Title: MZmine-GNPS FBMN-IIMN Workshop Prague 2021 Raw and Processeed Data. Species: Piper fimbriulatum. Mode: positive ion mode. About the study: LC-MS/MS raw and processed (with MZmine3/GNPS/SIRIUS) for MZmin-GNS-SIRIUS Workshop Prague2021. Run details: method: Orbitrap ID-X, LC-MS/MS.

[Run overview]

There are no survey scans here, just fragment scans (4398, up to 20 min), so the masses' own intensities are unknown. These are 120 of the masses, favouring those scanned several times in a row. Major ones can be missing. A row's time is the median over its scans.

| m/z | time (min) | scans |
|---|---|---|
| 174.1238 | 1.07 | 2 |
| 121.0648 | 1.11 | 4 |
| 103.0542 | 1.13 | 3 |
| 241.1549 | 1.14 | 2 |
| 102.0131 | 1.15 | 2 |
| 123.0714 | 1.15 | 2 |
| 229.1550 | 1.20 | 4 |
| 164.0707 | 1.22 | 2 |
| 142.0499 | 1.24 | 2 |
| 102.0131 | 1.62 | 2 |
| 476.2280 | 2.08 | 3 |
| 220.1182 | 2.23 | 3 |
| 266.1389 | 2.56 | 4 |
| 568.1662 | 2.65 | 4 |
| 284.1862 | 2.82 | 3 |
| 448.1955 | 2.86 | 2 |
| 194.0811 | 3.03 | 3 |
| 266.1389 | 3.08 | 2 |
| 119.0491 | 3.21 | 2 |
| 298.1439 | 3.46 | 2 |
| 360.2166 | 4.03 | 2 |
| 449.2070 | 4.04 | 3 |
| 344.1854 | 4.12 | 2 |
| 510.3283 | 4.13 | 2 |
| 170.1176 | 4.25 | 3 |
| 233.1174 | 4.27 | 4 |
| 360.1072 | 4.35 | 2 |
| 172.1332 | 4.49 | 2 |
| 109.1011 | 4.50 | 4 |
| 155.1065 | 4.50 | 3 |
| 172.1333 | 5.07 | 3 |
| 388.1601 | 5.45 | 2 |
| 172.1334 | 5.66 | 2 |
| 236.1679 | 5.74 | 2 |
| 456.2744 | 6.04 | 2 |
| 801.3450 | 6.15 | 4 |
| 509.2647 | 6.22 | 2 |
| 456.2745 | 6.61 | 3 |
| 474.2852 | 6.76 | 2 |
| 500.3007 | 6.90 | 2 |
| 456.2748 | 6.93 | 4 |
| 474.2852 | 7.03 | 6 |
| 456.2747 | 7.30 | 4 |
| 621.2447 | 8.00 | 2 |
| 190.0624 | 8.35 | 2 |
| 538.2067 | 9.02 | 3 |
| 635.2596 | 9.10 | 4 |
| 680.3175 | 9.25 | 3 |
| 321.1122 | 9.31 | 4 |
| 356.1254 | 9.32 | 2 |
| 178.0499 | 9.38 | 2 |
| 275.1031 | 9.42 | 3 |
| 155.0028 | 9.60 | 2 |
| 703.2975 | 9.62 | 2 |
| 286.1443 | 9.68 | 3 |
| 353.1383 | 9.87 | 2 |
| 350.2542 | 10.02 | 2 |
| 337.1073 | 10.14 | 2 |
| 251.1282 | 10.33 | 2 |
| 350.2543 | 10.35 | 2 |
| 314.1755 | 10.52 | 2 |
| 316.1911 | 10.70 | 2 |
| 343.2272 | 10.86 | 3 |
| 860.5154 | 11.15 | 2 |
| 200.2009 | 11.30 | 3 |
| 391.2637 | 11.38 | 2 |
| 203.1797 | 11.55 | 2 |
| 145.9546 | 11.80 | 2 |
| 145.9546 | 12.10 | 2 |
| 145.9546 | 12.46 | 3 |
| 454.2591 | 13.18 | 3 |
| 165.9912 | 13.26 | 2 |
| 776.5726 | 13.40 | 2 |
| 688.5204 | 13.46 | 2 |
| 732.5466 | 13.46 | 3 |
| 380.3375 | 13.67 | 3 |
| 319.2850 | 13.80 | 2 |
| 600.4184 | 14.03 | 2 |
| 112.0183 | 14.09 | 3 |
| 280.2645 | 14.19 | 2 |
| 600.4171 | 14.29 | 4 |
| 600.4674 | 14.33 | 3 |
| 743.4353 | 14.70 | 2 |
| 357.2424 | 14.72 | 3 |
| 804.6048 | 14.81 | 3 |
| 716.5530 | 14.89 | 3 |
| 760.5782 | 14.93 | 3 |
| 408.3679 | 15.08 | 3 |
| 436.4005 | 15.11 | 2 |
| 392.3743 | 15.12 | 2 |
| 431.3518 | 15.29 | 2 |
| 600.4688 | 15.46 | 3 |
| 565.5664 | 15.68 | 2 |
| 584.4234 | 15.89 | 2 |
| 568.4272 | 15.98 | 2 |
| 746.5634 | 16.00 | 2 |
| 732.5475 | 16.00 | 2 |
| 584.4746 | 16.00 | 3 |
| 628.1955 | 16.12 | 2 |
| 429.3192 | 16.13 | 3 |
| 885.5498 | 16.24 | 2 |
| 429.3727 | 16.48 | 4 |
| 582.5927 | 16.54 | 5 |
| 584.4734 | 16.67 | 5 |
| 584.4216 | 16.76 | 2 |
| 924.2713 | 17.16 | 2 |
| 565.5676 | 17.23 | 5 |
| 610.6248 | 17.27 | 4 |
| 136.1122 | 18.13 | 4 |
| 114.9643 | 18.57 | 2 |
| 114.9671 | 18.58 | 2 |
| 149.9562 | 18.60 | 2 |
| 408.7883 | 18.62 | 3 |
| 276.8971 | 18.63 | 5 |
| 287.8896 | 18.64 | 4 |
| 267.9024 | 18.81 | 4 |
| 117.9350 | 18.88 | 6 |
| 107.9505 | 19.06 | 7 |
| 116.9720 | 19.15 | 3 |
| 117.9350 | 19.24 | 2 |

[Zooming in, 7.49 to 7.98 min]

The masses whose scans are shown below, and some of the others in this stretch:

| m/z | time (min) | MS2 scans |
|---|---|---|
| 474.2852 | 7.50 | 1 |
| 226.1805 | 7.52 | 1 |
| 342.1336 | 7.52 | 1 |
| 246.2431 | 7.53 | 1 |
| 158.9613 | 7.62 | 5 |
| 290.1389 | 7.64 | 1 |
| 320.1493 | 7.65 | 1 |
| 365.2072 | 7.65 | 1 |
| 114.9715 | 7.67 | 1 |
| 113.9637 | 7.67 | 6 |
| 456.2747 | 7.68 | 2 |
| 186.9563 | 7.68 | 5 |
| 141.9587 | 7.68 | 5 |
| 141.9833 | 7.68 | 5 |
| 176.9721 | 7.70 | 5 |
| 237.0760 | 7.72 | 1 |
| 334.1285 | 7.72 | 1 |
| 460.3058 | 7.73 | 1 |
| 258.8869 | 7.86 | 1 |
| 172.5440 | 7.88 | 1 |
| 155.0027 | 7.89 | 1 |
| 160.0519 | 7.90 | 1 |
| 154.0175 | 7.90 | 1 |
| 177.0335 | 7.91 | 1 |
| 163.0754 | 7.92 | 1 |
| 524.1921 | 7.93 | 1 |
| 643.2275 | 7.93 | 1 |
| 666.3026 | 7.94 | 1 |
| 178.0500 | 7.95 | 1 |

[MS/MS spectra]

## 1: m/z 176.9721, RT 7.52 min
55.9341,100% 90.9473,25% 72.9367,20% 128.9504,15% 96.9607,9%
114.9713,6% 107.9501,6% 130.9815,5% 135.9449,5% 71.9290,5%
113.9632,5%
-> Reads as inorganic or metal-containing ion. Confidence 0.80.

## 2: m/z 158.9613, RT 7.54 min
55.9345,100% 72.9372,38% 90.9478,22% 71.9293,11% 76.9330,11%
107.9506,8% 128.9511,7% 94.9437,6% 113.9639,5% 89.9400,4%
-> Reads as salt cluster ion. Confidence 0.80.

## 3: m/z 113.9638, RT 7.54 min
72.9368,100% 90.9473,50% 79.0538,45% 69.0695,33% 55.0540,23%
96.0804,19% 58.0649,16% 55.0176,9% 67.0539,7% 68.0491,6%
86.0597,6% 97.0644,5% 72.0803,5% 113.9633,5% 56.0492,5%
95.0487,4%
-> Likely iron adduct ion: FeC2H4NO+. A better scan would help confirm this. Confidence 0.95.

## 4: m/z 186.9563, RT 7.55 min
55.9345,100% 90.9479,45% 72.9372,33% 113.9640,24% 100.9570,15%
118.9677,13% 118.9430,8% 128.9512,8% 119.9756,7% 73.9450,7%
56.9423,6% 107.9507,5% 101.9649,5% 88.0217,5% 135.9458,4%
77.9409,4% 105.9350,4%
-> Reads as inorganic or metal-containing ion. Confidence 0.80.

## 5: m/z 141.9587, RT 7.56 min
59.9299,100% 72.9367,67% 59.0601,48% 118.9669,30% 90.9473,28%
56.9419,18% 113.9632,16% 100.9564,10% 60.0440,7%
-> Reads as inorganic or metal-containing ion. Confidence 0.80.

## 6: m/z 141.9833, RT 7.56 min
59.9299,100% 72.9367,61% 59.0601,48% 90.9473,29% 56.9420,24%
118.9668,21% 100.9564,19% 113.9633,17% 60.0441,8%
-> Reads as inorganic or metal-containing ion. Confidence 0.80.

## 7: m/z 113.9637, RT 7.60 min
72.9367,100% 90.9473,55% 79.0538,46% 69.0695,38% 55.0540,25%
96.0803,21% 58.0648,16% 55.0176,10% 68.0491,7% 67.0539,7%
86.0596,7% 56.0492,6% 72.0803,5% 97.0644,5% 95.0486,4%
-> No formula scored well. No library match.

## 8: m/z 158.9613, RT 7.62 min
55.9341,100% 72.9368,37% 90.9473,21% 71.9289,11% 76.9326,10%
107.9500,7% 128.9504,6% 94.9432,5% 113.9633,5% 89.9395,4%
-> Reads as salt cluster ion. Confidence 0.80.

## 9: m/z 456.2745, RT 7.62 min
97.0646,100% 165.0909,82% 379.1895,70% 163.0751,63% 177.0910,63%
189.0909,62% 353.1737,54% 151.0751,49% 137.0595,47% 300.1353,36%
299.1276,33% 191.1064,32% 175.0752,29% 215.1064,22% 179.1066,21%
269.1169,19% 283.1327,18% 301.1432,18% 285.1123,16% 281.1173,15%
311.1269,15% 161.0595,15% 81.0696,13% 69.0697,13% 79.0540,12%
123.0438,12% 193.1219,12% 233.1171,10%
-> Ion C27H38NO5+, likely [M+NH4]+ of C27H34O5; structure open. Confidence 0.83. Likely class: Stilbenes.
Assigned peaks:
379.1895 C24H27O4+
353.1737 C22H25O4+
311.1269 C19H19O4+
301.1432 C18H21O4+
300.1353 C18H20O4+•
299.1276 C18H19O4+
285.1123 C17H17O4+
283.1327 C18H19O3+
281.1173 C18H17O3+
269.1169 C17H17O3+
233.1171 C14H17O3+
215.1064 C14H15O2+
193.1219 C12H17O2+
191.1064 C12H15O2+
189.0909 C12H13O2+
179.1066 C11H15O2+
177.0910 C11H13O2+
175.0752 C11H11O2+
165.0909 C10H13O2+
163.0751 C10H11O2+
161.0595 C10H9O2+
151.0751 C9H11O2+
137.0595 C8H9O2+
123.0438 C7H7O2+
97.0646 C6H9O+
81.0696 C6H9+
79.0540 C6H7+
69.0697 C5H9+

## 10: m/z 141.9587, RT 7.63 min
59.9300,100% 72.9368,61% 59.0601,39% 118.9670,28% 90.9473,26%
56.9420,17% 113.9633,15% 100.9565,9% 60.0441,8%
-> Reads as inorganic or metal-containing ion. Confidence 0.80.

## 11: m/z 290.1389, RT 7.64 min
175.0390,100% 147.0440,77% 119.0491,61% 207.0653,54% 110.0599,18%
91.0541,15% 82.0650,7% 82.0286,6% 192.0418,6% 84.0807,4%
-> Ion C16H20NO4+, likely [M+H]+ of C16H19NO4; structure open. Confidence 0.90. Likely class: Cinnamic acids and derivatives.
Structure candidates for C16H19NO4 [M+H]+, most likely first:
COc1cc(C=CC(=O)N2C=CCCC2)cc(OC)c1O (in silico) 0.16
other 0.84
Assigned peaks:
207.0653 C11H11O4+ loss of C5H9N
175.0390 C10H7O3+
147.0440 C9H7O2+
119.0491 C8H7O+
110.0599 C6H8NO+
91.0541 C7H7+
84.0807 C5H10N+
82.0650 C5H8N+
82.0286 C4H4NO+

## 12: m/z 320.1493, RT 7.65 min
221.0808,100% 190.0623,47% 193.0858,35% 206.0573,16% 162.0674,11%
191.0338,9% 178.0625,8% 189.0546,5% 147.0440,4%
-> [M+H]+ of Dihydropiplartine (C17H21NO5); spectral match. C(=O)(C=Cc1cc(OC)c(OC)c(OC)c1)N1CCCCC1=O A positional isomer or stereoisomer could give the same spectrum.
Assigned peaks:
221.0808 C12H13O4+ loss of C5H9NO
206.0573 C11H10O4+•
193.0858 C11H13O3+
190.0623 C11H10O3+•
189.0546 C11H9O3+
162.0674 C10H10O2+•
147.0440 C9H7O2+ coumaroyl acylium

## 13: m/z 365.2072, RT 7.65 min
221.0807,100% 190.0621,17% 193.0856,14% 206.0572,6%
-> Ion C19H29N2O5+, likely [M+H]+ of C19H28N2O5; structure open. Confidence 0.97. Likely class: Cinnamic acids and derivatives.
Structure candidates for C19H28N2O5 [M+H]+, most likely first:
COc1cc(C=CC(=O)NCCCN2CCOCC2)cc(OC)c1OC (in silico) 0.20
other 0.80
Assigned peaks:
221.0807 C12H13O4+
193.0856 C11H13O3+
190.0621 C11H10O3+•

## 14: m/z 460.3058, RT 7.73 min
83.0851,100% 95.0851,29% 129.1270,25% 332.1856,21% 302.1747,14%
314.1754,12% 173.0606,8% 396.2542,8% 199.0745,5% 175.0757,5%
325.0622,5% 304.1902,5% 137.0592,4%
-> Best ion formula, uncertain: C27H42NO5+. Confidence 0.72.
Assigned peaks:
332.1856 C19H26NO4+
314.1754 C19H24NO3+
304.1902 C18H26NO3+
302.1747 C18H24NO3+
199.0745 C13H11O2+
175.0757 C11H11O2+
137.0592 C8H9O2+
129.1270 C8H17O+
95.0851 C7H11+
83.0851 C6H11+

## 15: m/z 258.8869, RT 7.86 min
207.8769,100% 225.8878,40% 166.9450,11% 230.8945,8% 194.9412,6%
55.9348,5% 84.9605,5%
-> Reads as inorganic or metal-containing ion. Confidence 0.80.

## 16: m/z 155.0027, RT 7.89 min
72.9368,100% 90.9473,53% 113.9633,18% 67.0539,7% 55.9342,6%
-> Reads as inorganic or metal-containing ion. Confidence 0.80.

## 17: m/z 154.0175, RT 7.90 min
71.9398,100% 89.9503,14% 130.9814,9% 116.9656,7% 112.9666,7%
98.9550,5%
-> Reads as inorganic or metal-containing ion. Confidence 0.80.

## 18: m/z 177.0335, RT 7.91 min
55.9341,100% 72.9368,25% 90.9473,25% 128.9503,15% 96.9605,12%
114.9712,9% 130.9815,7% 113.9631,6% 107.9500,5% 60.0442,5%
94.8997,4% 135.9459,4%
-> Reads as inorganic or metal-containing ion. Confidence 0.65.

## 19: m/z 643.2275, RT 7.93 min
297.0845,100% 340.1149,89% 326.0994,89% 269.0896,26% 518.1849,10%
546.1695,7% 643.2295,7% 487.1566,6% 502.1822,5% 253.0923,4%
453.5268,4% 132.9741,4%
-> Best ion formula, uncertain: C33H36N2NaO10+. Confidence 0.58.
Assigned peaks:
643.2295 precursor
546.1695 C28H29NNaO9+ loss of C5H7NO
502.1822 C27H29NNaO7+
340.1149 C17H19NNaO5+
326.0994 C16H17NNaO5+
297.0845 C14H14N2NaO4+
269.0896 C13H14N2NaO3+

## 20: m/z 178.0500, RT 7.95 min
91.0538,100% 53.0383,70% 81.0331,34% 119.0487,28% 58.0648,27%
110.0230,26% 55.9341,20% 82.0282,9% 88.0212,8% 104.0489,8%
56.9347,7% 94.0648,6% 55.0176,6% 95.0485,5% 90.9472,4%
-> Best ion formula, uncertain: C9H8NO3+. Confidence 0.76.
Assigned peaks:
119.0487 C8H7O+ loss of CHNO2
110.0230 C5H4NO2+ loss of C4H4O
104.0489 C7H6N+ loss of C2H2O3
95.0485 C6H7O+ loss of C3HNO2
94.0648 C6H8N+ loss of C3O3
91.0538 C7H7+ loss of C2HNO3
82.0282 C4H4NO+ loss of C5H4O2
81.0331 C5H5O+ loss of C4H3NO2
55.0176 C3H3O+
53.0383 C4H5+

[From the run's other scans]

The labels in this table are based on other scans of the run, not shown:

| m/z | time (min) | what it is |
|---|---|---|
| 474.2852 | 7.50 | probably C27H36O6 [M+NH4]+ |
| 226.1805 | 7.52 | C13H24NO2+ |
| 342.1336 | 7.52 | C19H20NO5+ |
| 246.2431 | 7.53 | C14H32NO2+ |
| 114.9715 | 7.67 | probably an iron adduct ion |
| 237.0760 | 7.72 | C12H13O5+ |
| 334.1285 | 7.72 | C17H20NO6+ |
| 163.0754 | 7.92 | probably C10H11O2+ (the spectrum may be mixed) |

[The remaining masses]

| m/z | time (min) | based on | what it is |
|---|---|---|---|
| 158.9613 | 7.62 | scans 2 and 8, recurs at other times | probably a salt cluster ion (perhaps background, or a peak's tail) |
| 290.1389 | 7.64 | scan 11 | probably C16H19NO4 [M+H]+ |
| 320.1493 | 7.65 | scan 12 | putatively Dihydropiplartine, C17H21NO5 [M+H]+ |
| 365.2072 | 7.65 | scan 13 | probably C19H28N2O5 [M+H]+ |
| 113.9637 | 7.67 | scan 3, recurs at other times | probably an iron adduct ion (perhaps background, or a peak's tail) |
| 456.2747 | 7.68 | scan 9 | probably C27H34O5 [M+NH4]+ |
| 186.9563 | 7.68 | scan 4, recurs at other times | probably an inorganic or metal-containing ion (perhaps background, or a peak's tail) |
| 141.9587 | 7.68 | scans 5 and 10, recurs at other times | probably an inorganic or metal-containing ion (perhaps background, or a peak's tail) |
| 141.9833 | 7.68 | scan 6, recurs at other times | probably an inorganic or metal-containing ion (perhaps background, or a peak's tail) |
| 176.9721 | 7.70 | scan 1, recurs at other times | probably an inorganic or metal-containing ion (perhaps background, or a peak's tail) |
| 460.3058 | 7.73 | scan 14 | tentatively C27H42NO5+ |
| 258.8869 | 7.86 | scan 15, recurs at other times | probably an inorganic or metal-containing ion (perhaps background, or a peak's tail) |
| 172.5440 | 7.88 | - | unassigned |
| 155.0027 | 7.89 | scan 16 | probably an inorganic or metal-containing ion |
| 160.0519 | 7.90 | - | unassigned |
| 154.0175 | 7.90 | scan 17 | probably an inorganic or metal-containing ion |
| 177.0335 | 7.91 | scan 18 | probably an inorganic or metal-containing ion |
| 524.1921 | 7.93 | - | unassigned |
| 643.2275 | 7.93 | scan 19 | tentatively C33H36N2NaO10+ |
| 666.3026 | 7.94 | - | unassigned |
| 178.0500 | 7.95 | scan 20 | tentatively C9H8NO3+ |